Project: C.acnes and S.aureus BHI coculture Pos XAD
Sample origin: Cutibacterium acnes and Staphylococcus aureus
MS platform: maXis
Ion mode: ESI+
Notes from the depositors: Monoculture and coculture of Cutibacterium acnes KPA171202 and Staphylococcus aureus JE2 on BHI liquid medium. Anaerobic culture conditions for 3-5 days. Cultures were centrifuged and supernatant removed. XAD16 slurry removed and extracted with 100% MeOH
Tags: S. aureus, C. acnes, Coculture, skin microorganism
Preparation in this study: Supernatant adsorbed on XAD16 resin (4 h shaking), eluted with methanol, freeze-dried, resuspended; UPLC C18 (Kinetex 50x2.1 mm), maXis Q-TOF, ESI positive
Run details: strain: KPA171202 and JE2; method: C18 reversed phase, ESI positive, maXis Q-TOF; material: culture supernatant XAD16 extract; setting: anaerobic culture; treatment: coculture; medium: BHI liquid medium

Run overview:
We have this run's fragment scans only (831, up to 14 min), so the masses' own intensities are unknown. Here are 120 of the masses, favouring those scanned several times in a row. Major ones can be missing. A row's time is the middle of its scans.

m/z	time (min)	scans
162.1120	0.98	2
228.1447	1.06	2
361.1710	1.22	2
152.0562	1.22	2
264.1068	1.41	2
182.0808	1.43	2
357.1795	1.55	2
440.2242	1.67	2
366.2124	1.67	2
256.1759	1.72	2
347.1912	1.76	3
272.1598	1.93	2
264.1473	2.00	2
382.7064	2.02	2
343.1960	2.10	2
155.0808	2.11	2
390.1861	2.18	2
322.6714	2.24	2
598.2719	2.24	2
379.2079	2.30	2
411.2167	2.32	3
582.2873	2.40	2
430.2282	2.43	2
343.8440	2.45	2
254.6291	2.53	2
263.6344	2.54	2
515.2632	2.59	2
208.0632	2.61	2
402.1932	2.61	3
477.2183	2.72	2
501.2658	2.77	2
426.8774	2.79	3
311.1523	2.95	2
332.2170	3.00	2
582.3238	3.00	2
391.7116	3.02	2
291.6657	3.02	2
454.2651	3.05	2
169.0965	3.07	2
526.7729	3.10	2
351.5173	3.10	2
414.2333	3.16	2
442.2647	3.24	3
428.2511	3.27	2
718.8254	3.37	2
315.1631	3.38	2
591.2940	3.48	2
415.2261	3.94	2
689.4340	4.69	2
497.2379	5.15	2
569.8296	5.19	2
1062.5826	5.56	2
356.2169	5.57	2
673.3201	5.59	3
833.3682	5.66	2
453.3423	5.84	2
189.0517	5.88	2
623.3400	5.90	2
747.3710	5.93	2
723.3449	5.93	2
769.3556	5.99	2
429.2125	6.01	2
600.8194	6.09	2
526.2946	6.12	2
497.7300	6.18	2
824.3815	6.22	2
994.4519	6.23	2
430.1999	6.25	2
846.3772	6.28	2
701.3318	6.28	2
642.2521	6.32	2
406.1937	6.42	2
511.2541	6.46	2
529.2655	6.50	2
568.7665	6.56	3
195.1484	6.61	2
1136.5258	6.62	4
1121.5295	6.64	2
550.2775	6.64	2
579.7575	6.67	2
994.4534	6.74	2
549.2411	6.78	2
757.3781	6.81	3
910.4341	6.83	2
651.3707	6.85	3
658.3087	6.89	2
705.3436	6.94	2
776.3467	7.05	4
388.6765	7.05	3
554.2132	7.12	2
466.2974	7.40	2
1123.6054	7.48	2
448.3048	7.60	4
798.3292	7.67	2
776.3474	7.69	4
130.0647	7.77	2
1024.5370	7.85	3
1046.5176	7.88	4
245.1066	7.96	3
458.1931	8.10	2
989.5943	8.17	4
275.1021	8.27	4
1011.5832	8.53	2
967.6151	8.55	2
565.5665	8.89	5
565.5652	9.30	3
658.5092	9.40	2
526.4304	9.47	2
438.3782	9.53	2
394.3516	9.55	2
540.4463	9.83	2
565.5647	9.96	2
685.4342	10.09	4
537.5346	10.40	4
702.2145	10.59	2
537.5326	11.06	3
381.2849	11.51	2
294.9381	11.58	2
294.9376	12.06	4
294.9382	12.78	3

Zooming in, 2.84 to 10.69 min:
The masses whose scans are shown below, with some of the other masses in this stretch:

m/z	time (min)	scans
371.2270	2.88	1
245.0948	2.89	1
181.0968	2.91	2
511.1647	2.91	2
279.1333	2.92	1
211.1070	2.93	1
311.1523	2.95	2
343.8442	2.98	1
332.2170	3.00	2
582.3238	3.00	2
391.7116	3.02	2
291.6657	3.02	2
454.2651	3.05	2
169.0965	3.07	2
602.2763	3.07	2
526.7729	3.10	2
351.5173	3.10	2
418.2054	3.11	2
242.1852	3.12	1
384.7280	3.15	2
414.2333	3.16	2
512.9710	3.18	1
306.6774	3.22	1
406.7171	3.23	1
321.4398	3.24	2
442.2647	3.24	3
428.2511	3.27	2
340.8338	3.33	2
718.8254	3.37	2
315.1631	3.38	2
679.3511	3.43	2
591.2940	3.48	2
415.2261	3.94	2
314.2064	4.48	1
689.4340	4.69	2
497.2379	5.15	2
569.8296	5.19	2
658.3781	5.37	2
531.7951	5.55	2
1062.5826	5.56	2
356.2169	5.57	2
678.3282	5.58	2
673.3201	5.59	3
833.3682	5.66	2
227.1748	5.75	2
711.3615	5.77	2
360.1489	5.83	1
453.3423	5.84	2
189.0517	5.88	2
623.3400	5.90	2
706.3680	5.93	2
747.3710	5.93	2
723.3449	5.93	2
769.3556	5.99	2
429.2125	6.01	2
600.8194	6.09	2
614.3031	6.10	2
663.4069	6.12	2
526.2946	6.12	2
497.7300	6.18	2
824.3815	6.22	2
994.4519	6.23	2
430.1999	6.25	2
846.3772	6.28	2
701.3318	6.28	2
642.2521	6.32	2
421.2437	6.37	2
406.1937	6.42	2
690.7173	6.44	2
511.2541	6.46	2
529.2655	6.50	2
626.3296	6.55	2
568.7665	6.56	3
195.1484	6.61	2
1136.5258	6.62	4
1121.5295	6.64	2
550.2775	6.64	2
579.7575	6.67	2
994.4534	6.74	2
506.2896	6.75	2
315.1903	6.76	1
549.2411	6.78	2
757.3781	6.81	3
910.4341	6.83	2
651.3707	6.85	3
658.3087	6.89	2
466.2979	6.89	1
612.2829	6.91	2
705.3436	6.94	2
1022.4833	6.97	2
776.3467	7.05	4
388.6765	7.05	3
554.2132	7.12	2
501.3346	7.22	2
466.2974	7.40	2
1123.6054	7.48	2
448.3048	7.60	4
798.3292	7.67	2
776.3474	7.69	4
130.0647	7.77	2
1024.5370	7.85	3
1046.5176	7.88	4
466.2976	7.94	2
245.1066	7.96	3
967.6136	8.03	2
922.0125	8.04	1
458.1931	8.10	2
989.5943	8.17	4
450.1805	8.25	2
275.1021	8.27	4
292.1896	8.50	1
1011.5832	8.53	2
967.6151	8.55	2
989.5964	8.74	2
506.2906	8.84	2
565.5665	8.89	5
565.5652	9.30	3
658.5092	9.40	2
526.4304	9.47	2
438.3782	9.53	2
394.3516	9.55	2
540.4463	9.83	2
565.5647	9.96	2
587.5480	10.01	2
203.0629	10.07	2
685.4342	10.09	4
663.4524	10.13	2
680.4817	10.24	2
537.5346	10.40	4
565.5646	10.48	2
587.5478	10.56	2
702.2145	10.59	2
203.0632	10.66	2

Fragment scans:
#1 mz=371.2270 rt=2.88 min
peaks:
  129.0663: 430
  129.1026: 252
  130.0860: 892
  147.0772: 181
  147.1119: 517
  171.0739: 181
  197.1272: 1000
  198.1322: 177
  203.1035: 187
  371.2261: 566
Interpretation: Likely formula C17H30N4O5 ([M+H]+, ion C17H31N4O5+).
Peak formulas, by exact mass: 129.1026 C6H13N2O+ | 130.0860 C6H12NO2+ | 147.1119 C6H15N2O2+ | 197.1272 C10H17N2O2+ | 203.1035 C11H13N3O+• | 371.2261 precursor
Candidates for C17H30N4O5 [M+H]+, with the chance of each: Pyroglutamylisoleucyllysine, CCC(C)C(NC(=O)C1CCC(=O)N1)C(=O)NC(CCCCN)C(=O)O 0.11 | PyroGlu-Leu-Lys, CC(C)CC(NC(=O)C1CCC(=O)N1)C(=O)NC(CCCCN)C(=O)O 0.11 | other 0.78

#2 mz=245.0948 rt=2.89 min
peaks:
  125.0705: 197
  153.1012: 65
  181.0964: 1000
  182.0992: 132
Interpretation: [M+H]+ of C10H16N2O3S; a weak lead is Cyclo(L-Pro-OMet), C[S+]([O-])CCC1NC(=O)C2CCCN2C1=O or something close to it. Likely class: Carboxylic acids and derivatives.
Peak formulas, by exact mass: 125.0705 C6H9N2O+ | 153.1012 C8H13N2O+ loss of C2H4O2S | 181.0964 C9H13N2O2+ loss of CH4OS

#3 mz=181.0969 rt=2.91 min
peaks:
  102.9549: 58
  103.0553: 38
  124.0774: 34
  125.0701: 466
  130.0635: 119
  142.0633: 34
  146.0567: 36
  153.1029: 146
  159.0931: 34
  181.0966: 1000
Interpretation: Best ion formula, uncertain: C9H13N2O2+. This scan alone may not settle the call.
Peak formulas, by exact mass: 125.0701 C6H9N2O+ loss of C3H4O | 181.0966 precursor

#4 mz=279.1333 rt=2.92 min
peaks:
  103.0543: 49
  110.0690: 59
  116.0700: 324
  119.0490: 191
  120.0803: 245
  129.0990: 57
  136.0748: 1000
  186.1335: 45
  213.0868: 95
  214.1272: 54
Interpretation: [M+H]+ of C14H18N2O4; a weak lead is tyrosyl-proline, NC(Cc1ccc(O)cc1)C(=O)N1CCCC1C(=O)O or something close to it. Likely class: Carboxylic acids and derivatives.
Peak formulas, by exact mass: 103.0543 C8H7+ | 116.0700 C5H10NO2+ | 119.0490 C8H7O+ | 120.0803 C8H10N+ | 136.0748 C8H10NO+ | 213.0868 C9H13N2O4+ loss of C5H6

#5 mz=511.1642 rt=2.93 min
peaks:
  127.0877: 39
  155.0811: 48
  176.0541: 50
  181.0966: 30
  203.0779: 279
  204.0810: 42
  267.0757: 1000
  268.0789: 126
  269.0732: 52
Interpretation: Comes out with scan 2, and the two masses fit one molecule, C10H16N2O3S, as [M+H]+ there and [2M+Na]+ here. So this ion is probably C20H32N4NaO6S2+.
Peak formulas, by exact mass: 155.0811 C7H11N2O2+ | 176.0541 C6H10NO5+ | 203.0779 C9H12N2NaO2+

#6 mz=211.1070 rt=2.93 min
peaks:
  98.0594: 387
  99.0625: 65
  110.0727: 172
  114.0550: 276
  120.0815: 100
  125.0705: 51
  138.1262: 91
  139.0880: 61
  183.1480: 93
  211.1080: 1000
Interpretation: Best ion formula, uncertain: C10H15N2O3+.
Peak formulas, by exact mass: 98.0594 C5H8NO+ | 114.0550 C5H8NO2+ loss of C5H7NO | 125.0705 C6H9N2O+ loss of C4H6O2 | 211.1080 precursor

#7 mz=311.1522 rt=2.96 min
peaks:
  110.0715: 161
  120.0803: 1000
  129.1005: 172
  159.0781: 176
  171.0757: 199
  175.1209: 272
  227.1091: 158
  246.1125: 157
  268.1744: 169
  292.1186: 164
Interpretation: Small ions: 120.0803 C8H10N+. Possible markers: 120.0803 (phenylalanine immonium). No formula scored well. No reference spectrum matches.

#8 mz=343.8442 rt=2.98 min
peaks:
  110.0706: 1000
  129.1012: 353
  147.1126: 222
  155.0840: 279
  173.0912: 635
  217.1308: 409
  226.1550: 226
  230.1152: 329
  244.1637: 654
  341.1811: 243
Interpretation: Small ions: 110.0706 C5H8N3+. Possible markers: 110.0706 (histidine immonium). No formula scored well. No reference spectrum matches.

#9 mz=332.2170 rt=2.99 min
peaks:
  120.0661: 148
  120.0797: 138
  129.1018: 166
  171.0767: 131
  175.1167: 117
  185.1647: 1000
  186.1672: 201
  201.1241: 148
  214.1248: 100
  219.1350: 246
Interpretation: Best ion formula, uncertain: C15H30N3O5+.
Peak formulas, by exact mass: 120.0797 C8H10N+ | 129.1018 C6H13N2O+ | 171.0767 C7H11N2O3+ | 185.1647 C10H21N2O+ | 201.1241 C12H15N3+• | 219.1350 C12H17N3O+•
Candidates for C15H29N3O5 [M+H]+, with the chance of each: Leu-Val-Thr, CC(C)CC(N)C(=O)NC(C(=O)NC(C(=O)O)C(C)O)C(C)C 0.10 | Ile-Val-Thr, CCC(C)C(N)C(=O)NC(C(=O)NC(C(=O)O)C(C)O)C(C)C 0.06 | Val-Leu-Thr, CC(C)CC(NC(=O)C(N)C(C)C)C(=O)NC(C(=O)O)C(C)O 0.04 | CCCC(NC(=O)C(N)CC(C)C)C(=O)NC(C(=O)O)C(C)O (in silico) 0.04 | Val-Ile-Thr, CCC(C)C(NC(=O)C(N)C(C)C)C(=O)NC(C(=O)O)C(C)O 0.04 | other 0.72

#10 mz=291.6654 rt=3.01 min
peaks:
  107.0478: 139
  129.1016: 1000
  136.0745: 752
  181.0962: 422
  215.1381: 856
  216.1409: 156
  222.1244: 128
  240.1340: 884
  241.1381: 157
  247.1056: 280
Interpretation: No formula scored well. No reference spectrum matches.

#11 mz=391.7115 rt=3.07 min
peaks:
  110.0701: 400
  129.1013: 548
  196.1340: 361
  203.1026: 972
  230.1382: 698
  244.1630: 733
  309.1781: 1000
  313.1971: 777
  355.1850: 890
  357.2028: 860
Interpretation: Small ions: 110.0701 C5H8N3+. Possible markers: 110.0701 (histidine immonium). No formula scored well. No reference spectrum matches.

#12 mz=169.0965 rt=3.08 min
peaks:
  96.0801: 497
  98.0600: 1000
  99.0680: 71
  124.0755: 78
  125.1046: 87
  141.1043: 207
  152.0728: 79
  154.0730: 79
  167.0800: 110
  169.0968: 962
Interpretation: Likely formula C8H12N2O2 ([M+H]+, ion C8H13N2O2+).
Peak formulas, by exact mass: 96.0801 C6H10N+ loss of C2H3NO2 | 98.0600 C5H8NO+ loss of C3H5NO | 124.0755 C7H10NO+ loss of CH3NO | 169.0968 precursor
Candidates for C8H12N2O2 [M+H]+, with the chance of each: Cyclo(-Ala-Pro), CC1N=C(O)C2CCCN2C1=O 0.49 | 3-methyl-6-propan-2-ylidenepiperazine-2,5-dione, CC(C)=C1NC(=O)C(C)NC1=O 0.15 | other 0.36

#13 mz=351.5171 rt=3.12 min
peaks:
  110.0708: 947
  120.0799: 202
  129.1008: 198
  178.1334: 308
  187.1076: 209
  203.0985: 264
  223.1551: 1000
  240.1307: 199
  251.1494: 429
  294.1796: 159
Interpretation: Small ions: 120.0799 C8H10N+. Possible markers: 120.0799 (phenylalanine immonium). No formula scored well. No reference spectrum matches.

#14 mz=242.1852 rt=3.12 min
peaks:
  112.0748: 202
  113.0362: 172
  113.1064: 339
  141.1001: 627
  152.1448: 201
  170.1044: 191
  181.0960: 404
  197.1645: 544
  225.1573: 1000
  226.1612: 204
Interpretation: Neutral losses: NH3 to 225.1573, CH3NO to 197.1645. Small ions: 113.1064 C6H13N2+. No formula scored well. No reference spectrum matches.

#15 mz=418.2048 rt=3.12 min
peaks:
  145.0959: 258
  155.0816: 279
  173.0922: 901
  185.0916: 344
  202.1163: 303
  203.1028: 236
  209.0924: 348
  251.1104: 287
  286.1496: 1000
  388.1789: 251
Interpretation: Small ions: 145.0959 C6H13N2O2+. No formula scored well. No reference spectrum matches.

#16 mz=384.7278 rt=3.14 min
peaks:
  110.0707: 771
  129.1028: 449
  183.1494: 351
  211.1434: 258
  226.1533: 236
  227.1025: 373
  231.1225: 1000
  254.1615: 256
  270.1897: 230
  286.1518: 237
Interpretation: Small ions: 110.0707 C5H8N3+. Possible markers: 110.0707 (histidine immonium). No formula scored well. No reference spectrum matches.

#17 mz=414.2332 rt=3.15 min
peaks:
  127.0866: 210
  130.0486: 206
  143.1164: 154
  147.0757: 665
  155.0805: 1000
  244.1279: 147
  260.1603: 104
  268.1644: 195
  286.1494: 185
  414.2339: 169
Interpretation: [M+H]+ of C18H31N5O6; a weak lead is CC(C)CC(NC(=O)CNC(=O)C1CCCN1)C(=O)NC(CCC(N)=O)C(=O)O or something close to it.
Peak formulas, by exact mass: 127.0866 C6H11N2O+ | 130.0486 C5H8NO3+ | 143.1164 C7H15N2O+ | 147.0757 C5H11N2O3+ | 155.0805 C7H11N2O2+ | 244.1279 C10H18N3O4+ | 260.1603 C11H22N3O4+ | 268.1644 C13H22N3O3+ | 286.1494 C11H20N5O4+ | 414.2339 precursor
Candidates for C18H31N5O6 [M+H]+, with the chance of each: CC(C)CC(NC(=O)CNC(=O)C1CCCN1)C(=O)NC(CCC(N)=O)C(=O)O 0.19 | CCC(C)C(NC(=O)CNC(=O)C1CCCN1)C(=O)NC(CCC(N)=O)C(=O)O (in silico) 0.05 | other 0.76

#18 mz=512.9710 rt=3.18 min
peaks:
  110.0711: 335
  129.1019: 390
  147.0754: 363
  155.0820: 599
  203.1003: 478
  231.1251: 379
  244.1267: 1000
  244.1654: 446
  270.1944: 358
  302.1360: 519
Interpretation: Small ions: 147.0754 C5H11N2O3+, 129.1019 C6H13N2O+. No formula scored well. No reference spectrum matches.

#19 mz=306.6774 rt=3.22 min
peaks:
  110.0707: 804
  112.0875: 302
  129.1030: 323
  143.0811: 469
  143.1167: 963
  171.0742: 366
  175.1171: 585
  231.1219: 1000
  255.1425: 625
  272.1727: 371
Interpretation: No formula scored well. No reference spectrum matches.

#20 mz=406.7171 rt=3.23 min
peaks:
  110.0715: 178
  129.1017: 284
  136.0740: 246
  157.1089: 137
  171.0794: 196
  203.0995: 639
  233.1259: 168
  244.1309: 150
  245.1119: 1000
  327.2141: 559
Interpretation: No formula scored well. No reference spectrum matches.

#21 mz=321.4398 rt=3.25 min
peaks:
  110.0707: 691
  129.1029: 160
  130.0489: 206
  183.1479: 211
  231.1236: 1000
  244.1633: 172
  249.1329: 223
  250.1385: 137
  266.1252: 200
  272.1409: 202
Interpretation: Small ions: 110.0707 C5H8N3+. Possible markers: 110.0707 (histidine immonium). No formula scored well. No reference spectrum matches.

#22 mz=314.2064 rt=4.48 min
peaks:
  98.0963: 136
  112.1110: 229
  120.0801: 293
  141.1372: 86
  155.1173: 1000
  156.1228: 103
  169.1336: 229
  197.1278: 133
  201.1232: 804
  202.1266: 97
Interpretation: The ion is C15H28N3O4+.
Peak formulas, by exact mass: 98.0963 C6H12N+ | 112.1110 C7H14N+ | 120.0801 C8H10N+ | 141.1372 C8H17N2+ | 155.1173 C8H15N2O+ | 169.1336 C9H17N2O+ | 197.1278 C10H17N2O2+ | 201.1232 C9H17N2O3+

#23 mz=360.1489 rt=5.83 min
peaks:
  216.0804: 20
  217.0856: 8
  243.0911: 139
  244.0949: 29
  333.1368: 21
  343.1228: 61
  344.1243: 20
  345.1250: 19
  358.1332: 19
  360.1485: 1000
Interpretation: Likely formula C25H17N3 ([M+H]+, ion C25H18N3+).
Peak formulas, by exact mass: 216.0804 C16H10N+ | 243.0911 C17H11N2+ | 333.1368 C24H17N2+ loss of HCN | 343.1228 C25H15N2+ loss of NH3 | 360.1485 precursor
Candidates for C25H17N3 [M+H]+, with the chance of each: Turbomycin A, C1=Nc2ccccc2C1=C(c1c[nH]c2ccccc12)c1c[nH]c2ccccc12 0.25 | 2,3-bis(1H-indol-3-yl)quinoline, c1ccc2nc(-c3c[nH]c4ccccc34)c(-c3c[nH]c4ccccc34)cc2c1 0.05 | 2-[bis(1H-indol-2-yl)methylidene]indole, C1=c2ccccc2=NC1=C(c1cc2ccccc2[nH]1)c1cc2ccccc2[nH]1 0.04 | other 0.66

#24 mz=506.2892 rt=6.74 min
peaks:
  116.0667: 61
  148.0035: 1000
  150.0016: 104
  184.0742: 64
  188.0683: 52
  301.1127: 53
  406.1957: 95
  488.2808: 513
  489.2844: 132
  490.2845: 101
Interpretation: Likely formula C26H45NO5S ([M+Na]+, ion C26H45NNaO5S+). Likely class: Steroids and steroid derivatives.
Peak formulas, by exact mass: 148.0035 C2H7NNaO3S+ | 188.0683 C9H11NNaO2+ | 488.2808 C26H43NNaO4S+ loss of H2O
Candidates for C26H45NO5S [M+Na]+, with the chance of each: CC(CCC(=O)NCCS(=O)(=O)O)C1CCC2C3C(O)CC4CCCCC4(C)C3CCC12C 0.08 | CC(CCC(=O)NCCS(=O)(=O)O)C1CCC2C3CCC4CC(O)CCC4(C)C3CC(C)C12 0.04 | other 0.88

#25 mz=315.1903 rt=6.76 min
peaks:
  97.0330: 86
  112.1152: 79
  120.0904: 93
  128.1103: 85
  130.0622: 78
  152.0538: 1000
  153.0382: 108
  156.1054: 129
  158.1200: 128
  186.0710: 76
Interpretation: No formula scored well. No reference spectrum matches.

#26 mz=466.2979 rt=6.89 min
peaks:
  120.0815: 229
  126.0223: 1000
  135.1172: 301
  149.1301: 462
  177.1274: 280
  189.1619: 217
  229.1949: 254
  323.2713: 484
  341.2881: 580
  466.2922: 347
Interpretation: The ion is C26H44NO4S+.
Peak formulas, by exact mass: 126.0223 C2H8NO3S+ | 135.1172 C10H15+ | 177.1274 C12H17O+ | 229.1949 C17H25+ | 323.2713 C24H35+ | 466.2922 precursor

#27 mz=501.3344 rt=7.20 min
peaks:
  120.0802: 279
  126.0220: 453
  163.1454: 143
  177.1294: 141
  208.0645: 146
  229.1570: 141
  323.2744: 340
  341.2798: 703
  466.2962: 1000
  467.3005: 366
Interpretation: [M+NH4]+ of C26H45NO5S: Taurolithocholic acid, CC(CCC(=O)NCCS(=O)(=O)O)C1CCC2C3CCC4CC(O)CCC4(C)C3CCC12C, or an isomer much like it. Likely class: Steroids and steroid derivatives.
Peak formulas, by exact mass: 120.0802 C8H10N+ | 126.0220 C2H8NO3S+ | 177.1294 C9H21OS+ | 208.0645 C10H12N2OS+• | 229.1570 C16H21O+ | 323.2744 C21H39S+ | 341.2798 C19H37N2O3+ | 466.2962 C26H44NO4S+ loss of H2O + NH3
Candidates for C26H45NO5S [M+NH4]+, with the chance of each: Taurolithocholic acid, CC(CCC(=O)NCCS(=O)(=O)O)C1CCC2C3CCC4CC(O)CCC4(C)C3CCC12C 0.28 | CC(CCC(=O)NCCS(=O)(=O)O)C1CCC2C3C(O)CC4CCCCC4(C)C3CCC12C 0.09 | CC(CCC(=O)NCCS(=O)(=O)O)C1CCC2C3CCC4CC(O)CCC4(C)C3CC(C)C12 0.07 | other 0.56

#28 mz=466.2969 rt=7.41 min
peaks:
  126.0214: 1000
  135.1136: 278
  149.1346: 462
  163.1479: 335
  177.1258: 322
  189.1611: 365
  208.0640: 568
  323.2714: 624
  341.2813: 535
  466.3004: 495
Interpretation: The ion is C26H44NO4S+.
Peak formulas, by exact mass: 126.0214 C2H8NO3S+ | 163.1479 C12H19+ | 177.1258 C12H17O+ | 208.0640 C7H14NO4S+ | 323.2714 C24H35+ | 341.2813 C24H37O+ | 466.3004 precursor

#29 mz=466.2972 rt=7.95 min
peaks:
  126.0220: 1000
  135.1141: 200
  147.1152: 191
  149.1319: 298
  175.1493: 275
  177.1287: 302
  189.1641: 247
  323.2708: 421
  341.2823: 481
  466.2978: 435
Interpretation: C26H45NO5S, seen as [M+H-H2O]+. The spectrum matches Taurolithocholic acid, C(CC(C)C1CCC2C3CCC4CC(O)CCC4(C)C3CCC12C)C(=O)NCCS(=O)(=O)O (MSI level 2).
Peak formulas, by exact mass: 126.0220 C2H8NO3S+ | 149.1319 C11H17+ | 189.1641 C14H21+ | 323.2708 C24H35+ | 341.2823 C24H37O+ | 466.2978 precursor

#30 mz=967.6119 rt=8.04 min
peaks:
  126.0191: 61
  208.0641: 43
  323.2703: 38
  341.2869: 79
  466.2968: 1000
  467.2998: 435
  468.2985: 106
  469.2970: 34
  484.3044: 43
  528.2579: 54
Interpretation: The ion is C52H91N2O10S2+. Likely class: Steroids and steroid derivatives.
Peak formulas, by exact mass: 126.0191 C5H4NO3+ | 208.0641 C7H14NO4S+ | 341.2869 C21H41OS+

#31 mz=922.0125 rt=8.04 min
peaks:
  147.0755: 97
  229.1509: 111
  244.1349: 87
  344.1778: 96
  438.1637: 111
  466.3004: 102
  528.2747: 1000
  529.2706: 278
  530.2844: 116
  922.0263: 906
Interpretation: Small ions: 147.0755 C5H11N2O3+. No formula scored well. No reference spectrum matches.

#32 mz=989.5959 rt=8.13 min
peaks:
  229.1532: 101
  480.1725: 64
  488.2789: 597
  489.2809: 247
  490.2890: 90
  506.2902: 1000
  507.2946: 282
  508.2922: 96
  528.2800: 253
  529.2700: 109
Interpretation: The ion is C52H90N2NaO10S2+. Likely class: Steroids and steroid derivatives.
Peak formulas, by exact mass: 229.1532 C11H21N2O3+

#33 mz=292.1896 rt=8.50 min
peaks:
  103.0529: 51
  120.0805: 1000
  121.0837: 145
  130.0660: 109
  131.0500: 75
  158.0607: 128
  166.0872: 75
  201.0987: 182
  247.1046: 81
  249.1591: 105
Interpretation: Likely formula C17H25NO3 ([M+H]+, ion C17H26NO3+).
Peak formulas, by exact mass: 103.0529 C8H7+ | 120.0805 C8H10N+
Candidates for C17H25NO3 [M+H]+, with the chance of each: Phe-C8:0, CCCCCCCC(=O)NC(Cc1ccccc1)C(=O)O 0.19 | other 0.81

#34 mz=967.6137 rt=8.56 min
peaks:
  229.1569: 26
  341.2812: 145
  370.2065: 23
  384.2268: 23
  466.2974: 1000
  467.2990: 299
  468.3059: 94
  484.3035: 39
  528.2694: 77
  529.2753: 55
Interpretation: The ion is C52H91N2O10S2+.
Peak formulas, by exact mass: 341.2812 C24H37O+

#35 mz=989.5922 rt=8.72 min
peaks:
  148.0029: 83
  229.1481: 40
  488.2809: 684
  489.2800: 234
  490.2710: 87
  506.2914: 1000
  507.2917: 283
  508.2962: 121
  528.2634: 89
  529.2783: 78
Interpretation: The ion is C52H90N2NaO10S2+.

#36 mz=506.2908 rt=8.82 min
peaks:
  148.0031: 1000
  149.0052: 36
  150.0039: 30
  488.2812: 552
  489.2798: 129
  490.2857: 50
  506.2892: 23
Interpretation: The ion is C26H45NNaO5S+. Likely class: Steroids and steroid derivatives.
Peak formulas, by exact mass: 488.2812 C26H43NNaO4S+ loss of H2O | 506.2892 precursor

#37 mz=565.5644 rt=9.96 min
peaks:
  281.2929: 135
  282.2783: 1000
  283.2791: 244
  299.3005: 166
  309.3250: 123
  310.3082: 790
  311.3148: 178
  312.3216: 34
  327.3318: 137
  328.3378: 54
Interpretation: [M+H]+ of C36H72N2O2; probably N-[2-(hexadecanoylamino)ethyl]octadecanamide, CCCCCCCCCCCCCCCCCC(=O)NCCNC(=O)CCCCCCCCCCCCCCC or a near isomer. This scan alone may not settle the call.
Peak formulas, by exact mass: 281.2929 C18H37N2+ | 282.2783 C18H36NO+ | 309.3250 C20H41N2+ | 310.3082 C20H40NO+

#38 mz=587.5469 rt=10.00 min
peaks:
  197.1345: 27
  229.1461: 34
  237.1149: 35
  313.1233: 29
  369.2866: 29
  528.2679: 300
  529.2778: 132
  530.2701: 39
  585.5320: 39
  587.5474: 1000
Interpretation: The ion is C36H72N2NaO2+. Another ion of the same compound would help confirm this.

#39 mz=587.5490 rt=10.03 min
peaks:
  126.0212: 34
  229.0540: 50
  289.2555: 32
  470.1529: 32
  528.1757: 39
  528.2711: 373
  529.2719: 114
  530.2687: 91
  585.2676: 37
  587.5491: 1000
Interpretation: The ion is C36H72N2NaO2+. Another ion of the same compound would help confirm this.

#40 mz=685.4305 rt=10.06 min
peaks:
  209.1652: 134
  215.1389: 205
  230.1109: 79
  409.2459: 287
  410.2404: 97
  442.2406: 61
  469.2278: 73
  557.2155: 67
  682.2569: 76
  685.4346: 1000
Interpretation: Best ion formula, uncertain: C42H63NaO4P+. Another ion of the same compound would help confirm this.

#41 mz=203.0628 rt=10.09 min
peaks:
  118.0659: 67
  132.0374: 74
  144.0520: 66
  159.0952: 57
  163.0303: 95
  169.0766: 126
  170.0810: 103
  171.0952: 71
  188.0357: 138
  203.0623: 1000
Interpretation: The ion is C11H11N2S+. This scan alone may not settle the call.

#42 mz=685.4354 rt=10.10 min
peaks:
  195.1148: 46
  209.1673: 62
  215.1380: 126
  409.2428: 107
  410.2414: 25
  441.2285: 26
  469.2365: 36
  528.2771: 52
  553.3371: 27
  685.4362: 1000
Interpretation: The ion is C42H63NaO4P+. Another ion of the same compound would help confirm this.

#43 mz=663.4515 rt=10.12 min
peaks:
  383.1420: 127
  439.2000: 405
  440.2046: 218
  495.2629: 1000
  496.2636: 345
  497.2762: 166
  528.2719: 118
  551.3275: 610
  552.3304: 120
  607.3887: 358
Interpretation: Likely Tris(2,4-di-tert-butylphenyl)phosphate, CC(C)(C)c1ccc(OP(=O)(Oc2ccc(C(C)(C)C)cc2C(C)(C)C)Oc2ccc(C(C)(C)C)cc2C(C)(C)C)c(C(C)(C)C)c1 (C42H63O4P, [M+H]+).
Peak formulas, by exact mass: 439.2000 C26H32O4P+ | 495.2629 C30H40O4P+ | 551.3275 C34H48O4P+ | 607.3887 C38H56O4P+ loss of C4H8
Candidates for C42H63O4P [M+H]+, with the chance of each: Tris(2,4-di-tert-butylphenyl)phosphate, CC(C)(C)c1ccc(OP(=O)(Oc2ccc(C(C)(C)C)cc2C(C)(C)C)Oc2ccc(C(C)(C)C)cc2C(C)(C)C)c(C(C)(C)C)c1 0.83 | other 0.17

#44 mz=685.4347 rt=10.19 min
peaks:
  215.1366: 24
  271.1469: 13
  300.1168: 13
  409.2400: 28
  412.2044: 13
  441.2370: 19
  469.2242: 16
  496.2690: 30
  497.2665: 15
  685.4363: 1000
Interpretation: Appears at about the same time as scan 43, and together they fit one molecule, C42H63O4P, as [M+H]+ there and [M+Na]+ here. So this ion is probably C42H63NaO4P+.

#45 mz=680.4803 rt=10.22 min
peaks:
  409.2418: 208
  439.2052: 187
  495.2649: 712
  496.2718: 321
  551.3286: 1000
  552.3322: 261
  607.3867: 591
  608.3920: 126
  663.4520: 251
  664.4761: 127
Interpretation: Likely Tris(2,4-di-tert-butylphenyl)phosphate, CC(C)(C)c1ccc(OP(=O)(Oc2ccc(C(C)(C)C)cc2C(C)(C)C)Oc2ccc(C(C)(C)C)cc2C(C)(C)C)c(C(C)(C)C)c1 (C42H63O4P, [M+NH4]+).
Peak formulas, by exact mass: 495.2649 C30H40O4P+ | 496.2718 C30H41O4P+• | 551.3286 C34H48O4P+ | 607.3867 C38H56O4P+ loss of C4H11N | 663.4520 C42H64O4P+ loss of NH3
Candidates for C42H63O4P [M+NH4]+, with the chance of each: Tris(2,4-di-tert-butylphenyl)phosphate, CC(C)(C)c1ccc(OP(=O)(Oc2ccc(C(C)(C)C)cc2C(C)(C)C)Oc2ccc(C(C)(C)C)cc2C(C)(C)C)c(C(C)(C)C)c1 0.77 | other 0.23

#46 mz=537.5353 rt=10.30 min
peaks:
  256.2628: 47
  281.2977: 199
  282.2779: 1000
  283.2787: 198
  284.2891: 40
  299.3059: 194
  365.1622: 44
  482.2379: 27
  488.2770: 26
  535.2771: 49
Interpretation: [M+H]+ of C34H68N2O2; a weak lead is N-[2-(hexadecanoylamino)ethyl]hexadecanamide, CCCCCCCCCCCCCCCC(=O)NCCNC(=O)CCCCCCCCCCCCCCC or something close to it. This scan alone may not settle the call.
Peak formulas, by exact mass: 256.2628 C16H34NO+ | 282.2779 C18H36NO+ | 299.3059 C18H39N2O+

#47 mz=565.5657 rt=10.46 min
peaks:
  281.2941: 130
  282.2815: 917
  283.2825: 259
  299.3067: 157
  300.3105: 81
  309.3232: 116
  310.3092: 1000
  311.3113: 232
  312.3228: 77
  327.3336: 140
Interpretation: The ion is C36H73N2O2+. This scan alone may not settle the call.

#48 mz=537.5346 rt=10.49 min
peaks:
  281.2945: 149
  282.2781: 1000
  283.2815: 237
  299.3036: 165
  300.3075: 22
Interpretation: [M+H]+ of C34H68N2O2; a weak lead is N-[2-(hexadecanoylamino)ethyl]hexadecanamide, CCCCCCCCCCCCCCCC(=O)NCCNC(=O)CCCCCCCCCCCCCCC or something close to it.
Peak formulas, by exact mass: 281.2945 C18H37N2+ | 282.2781 C18H36NO+ | 299.3036 C18H39N2O+

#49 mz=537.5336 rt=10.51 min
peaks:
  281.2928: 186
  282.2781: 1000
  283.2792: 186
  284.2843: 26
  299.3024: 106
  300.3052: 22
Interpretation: [M+H]+ of C34H68N2O2; a weak lead is N-[2-(hexadecanoylamino)ethyl]hexadecanamide, CCCCCCCCCCCCCCCC(=O)NCCNC(=O)CCCCCCCCCCCCCCC or something close to it. Likely class: Fatty Acyls.
Peak formulas, by exact mass: 281.2928 C18H37N2+ | 282.2781 C18H36NO+

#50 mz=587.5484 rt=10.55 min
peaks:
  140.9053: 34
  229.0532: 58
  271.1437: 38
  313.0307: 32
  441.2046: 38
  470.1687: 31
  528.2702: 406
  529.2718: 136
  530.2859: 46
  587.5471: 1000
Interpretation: Best ion formula, uncertain: C36H72N2NaO2+. Another ion of the same compound would help confirm this.

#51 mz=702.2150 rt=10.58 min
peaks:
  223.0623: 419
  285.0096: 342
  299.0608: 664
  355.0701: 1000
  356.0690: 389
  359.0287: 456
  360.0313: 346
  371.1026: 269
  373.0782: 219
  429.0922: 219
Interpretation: Likely siloxane background ion.

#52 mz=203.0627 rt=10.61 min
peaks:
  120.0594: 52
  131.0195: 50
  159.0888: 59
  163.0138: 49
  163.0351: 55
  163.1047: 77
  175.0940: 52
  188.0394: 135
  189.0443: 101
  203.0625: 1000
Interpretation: The ion is C11H11N2S+. This scan alone may not settle the call.

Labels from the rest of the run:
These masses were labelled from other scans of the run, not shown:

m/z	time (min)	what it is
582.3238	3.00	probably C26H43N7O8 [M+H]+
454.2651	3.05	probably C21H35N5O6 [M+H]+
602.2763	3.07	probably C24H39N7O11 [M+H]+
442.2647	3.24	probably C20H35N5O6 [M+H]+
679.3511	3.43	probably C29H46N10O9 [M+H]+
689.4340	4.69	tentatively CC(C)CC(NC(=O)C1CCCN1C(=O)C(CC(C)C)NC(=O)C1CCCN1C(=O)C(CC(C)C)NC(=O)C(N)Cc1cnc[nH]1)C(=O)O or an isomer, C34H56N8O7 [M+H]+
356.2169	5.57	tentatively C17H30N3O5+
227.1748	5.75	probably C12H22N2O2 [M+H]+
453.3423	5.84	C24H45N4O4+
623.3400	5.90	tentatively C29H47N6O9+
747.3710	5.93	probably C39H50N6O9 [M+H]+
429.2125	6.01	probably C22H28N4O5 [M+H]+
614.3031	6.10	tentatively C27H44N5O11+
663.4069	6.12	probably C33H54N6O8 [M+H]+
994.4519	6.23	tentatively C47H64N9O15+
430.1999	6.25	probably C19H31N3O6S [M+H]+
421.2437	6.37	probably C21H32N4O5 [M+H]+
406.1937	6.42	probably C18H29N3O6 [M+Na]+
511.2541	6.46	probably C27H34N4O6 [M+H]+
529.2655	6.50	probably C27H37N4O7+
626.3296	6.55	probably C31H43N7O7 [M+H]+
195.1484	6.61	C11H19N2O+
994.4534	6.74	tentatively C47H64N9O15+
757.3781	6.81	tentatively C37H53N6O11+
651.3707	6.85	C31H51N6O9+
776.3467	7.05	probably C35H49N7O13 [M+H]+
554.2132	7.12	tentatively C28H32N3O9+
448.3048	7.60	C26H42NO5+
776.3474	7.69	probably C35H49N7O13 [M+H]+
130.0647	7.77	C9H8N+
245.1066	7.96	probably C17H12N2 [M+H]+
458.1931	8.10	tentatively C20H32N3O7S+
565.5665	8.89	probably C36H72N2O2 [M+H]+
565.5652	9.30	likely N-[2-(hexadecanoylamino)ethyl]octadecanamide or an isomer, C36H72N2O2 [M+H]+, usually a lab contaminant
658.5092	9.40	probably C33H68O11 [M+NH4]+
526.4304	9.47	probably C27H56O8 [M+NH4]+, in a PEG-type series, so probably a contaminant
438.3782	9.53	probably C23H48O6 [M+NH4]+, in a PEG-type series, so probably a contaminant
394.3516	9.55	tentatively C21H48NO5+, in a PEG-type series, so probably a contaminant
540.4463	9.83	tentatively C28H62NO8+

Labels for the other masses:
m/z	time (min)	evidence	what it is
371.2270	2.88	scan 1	probably C17H30N4O5 [M+H]+
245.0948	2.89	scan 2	tentatively Cyclo(L-Pro-OMet) or an isomer, C10H16N2O3S [M+H]+
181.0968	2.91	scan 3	tentatively C9H13N2O2+
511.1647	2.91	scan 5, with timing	probably [2M+Na]+ of the molecule that gives 245.0948 (tentatively Cyclo(L-Pro-OMet) or an isomer)
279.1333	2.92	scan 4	tentatively tyrosyl-proline or an isomer, C14H18N2O4 [M+H]+
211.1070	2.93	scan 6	tentatively C10H15N2O3+
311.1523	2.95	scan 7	no label
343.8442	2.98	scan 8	no label
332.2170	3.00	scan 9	tentatively C15H30N3O5+
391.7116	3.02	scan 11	no label
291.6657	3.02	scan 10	no label
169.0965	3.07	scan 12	probably C8H12N2O2 [M+H]+
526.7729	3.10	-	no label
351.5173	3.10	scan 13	no label
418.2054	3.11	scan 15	no label
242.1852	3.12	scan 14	no label
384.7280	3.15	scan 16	no label
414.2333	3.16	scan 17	tentatively CC(C)CC(NC(=O)CNC(=O)C1CCCN1)C(=O)NC(CCC(N)=O)C(=O)O or an isomer, C18H31N5O6 [M+H]+
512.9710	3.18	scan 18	no label
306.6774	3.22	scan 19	no label
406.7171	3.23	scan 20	no label
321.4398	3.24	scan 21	no label
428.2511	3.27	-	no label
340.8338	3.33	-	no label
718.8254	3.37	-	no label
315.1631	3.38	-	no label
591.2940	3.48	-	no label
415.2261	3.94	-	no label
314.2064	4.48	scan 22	C15H28N3O4+
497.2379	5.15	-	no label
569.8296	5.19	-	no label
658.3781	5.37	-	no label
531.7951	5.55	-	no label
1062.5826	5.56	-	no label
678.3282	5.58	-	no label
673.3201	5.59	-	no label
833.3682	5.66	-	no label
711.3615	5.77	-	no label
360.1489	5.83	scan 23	probably C25H17N3 [M+H]+
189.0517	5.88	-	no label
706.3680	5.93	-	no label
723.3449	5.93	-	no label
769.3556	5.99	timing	probably [M+Na]+ of the molecule that gives 747.3710 (C39H50N6O9)
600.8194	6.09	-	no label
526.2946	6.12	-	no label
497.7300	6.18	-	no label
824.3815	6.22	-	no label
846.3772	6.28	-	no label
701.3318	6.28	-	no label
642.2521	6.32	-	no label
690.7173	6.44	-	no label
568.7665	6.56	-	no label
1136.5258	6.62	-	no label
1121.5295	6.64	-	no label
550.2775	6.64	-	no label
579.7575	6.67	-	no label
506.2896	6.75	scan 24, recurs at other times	probably C26H45NO5S [M+Na]+ (perhaps background, or a peak's tail)
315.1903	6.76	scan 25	no label
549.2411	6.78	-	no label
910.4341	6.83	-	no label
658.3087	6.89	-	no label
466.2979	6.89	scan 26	C26H44NO4S+
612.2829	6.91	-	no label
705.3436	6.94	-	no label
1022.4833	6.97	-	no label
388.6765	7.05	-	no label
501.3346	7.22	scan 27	Taurolithocholic acid or an isomer, C26H45NO5S [M+NH4]+
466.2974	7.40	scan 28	C26H44NO4S+
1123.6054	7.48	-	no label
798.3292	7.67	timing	probably [M+Na]+ of the molecule that gives 776.3474 (C35H49N7O13)
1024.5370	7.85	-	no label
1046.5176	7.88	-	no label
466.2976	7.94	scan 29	putatively Taurolithocholic acid, C26H45NO5S [M+H-H2O]+
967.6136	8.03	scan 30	C52H91N2O10S2+
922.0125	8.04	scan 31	no label
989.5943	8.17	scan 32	C52H90N2NaO10S2+
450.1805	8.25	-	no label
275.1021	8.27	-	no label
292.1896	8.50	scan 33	probably C17H25NO3 [M+H]+
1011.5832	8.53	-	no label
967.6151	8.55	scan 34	C52H91N2O10S2+
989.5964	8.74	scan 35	C52H90N2NaO10S2+
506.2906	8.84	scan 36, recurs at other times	C26H45NNaO5S+ (perhaps background, or a peak's tail)
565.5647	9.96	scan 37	likely N-[2-(hexadecanoylamino)ethyl]octadecanamide or an isomer, C36H72N2O2 [M+H]+, usually a lab contaminant
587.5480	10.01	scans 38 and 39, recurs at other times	probably C36H72N2NaO2+ (perhaps background, or a peak's tail)
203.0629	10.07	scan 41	probably C11H11N2S+
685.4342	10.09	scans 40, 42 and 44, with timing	probably [M+Na]+ of the molecule that gives 663.4524 (likely Tris(2,4-di-tert-butylphenyl)phosphate), usually a lab contaminant
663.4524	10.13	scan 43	likely Tris(2,4-di-tert-butylphenyl)phosphate, C42H63O4P [M+H]+, usually a lab contaminant
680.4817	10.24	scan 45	likely Tris(2,4-di-tert-butylphenyl)phosphate, C42H63O4P [M+NH4]+, usually a lab contaminant
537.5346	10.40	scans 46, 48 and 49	tentatively N-[2-(hexadecanoylamino)ethyl]hexadecanamide or an isomer, C34H68N2O2 [M+H]+, usually a lab contaminant
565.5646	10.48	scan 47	probably C36H73N2O2+
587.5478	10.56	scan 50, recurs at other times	tentatively C36H72N2NaO2+ (perhaps background, or a peak's tail)
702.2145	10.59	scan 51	probably a siloxane background ion
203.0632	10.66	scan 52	probably C11H11N2S+

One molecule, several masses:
- At 2.89 min, 2 masses probably come from one molecule, tentatively Cyclo(L-Pro-OMet) or an isomer (C10H16N2O3S): 245.0948 [M+H]+ and 511.1647 [2M+Na]+.
- At 5.93 min, 2 masses probably come from one molecule, C39H50N6O9: 747.3710 [M+H]+ and 769.3556 [M+Na]+.
- At 7.69 min, 2 masses probably come from one molecule, C35H49N7O13: 776.3474 [M+H]+ and 798.3292 [M+Na]+.
- At 10.13 min, 2 masses probably come from one molecule, likely Tris(2,4-di-tert-butylphenyl)phosphate (C42H63O4P), usually a lab contaminant: 663.4524 [M+H]+ and 685.4342 [M+Na]+.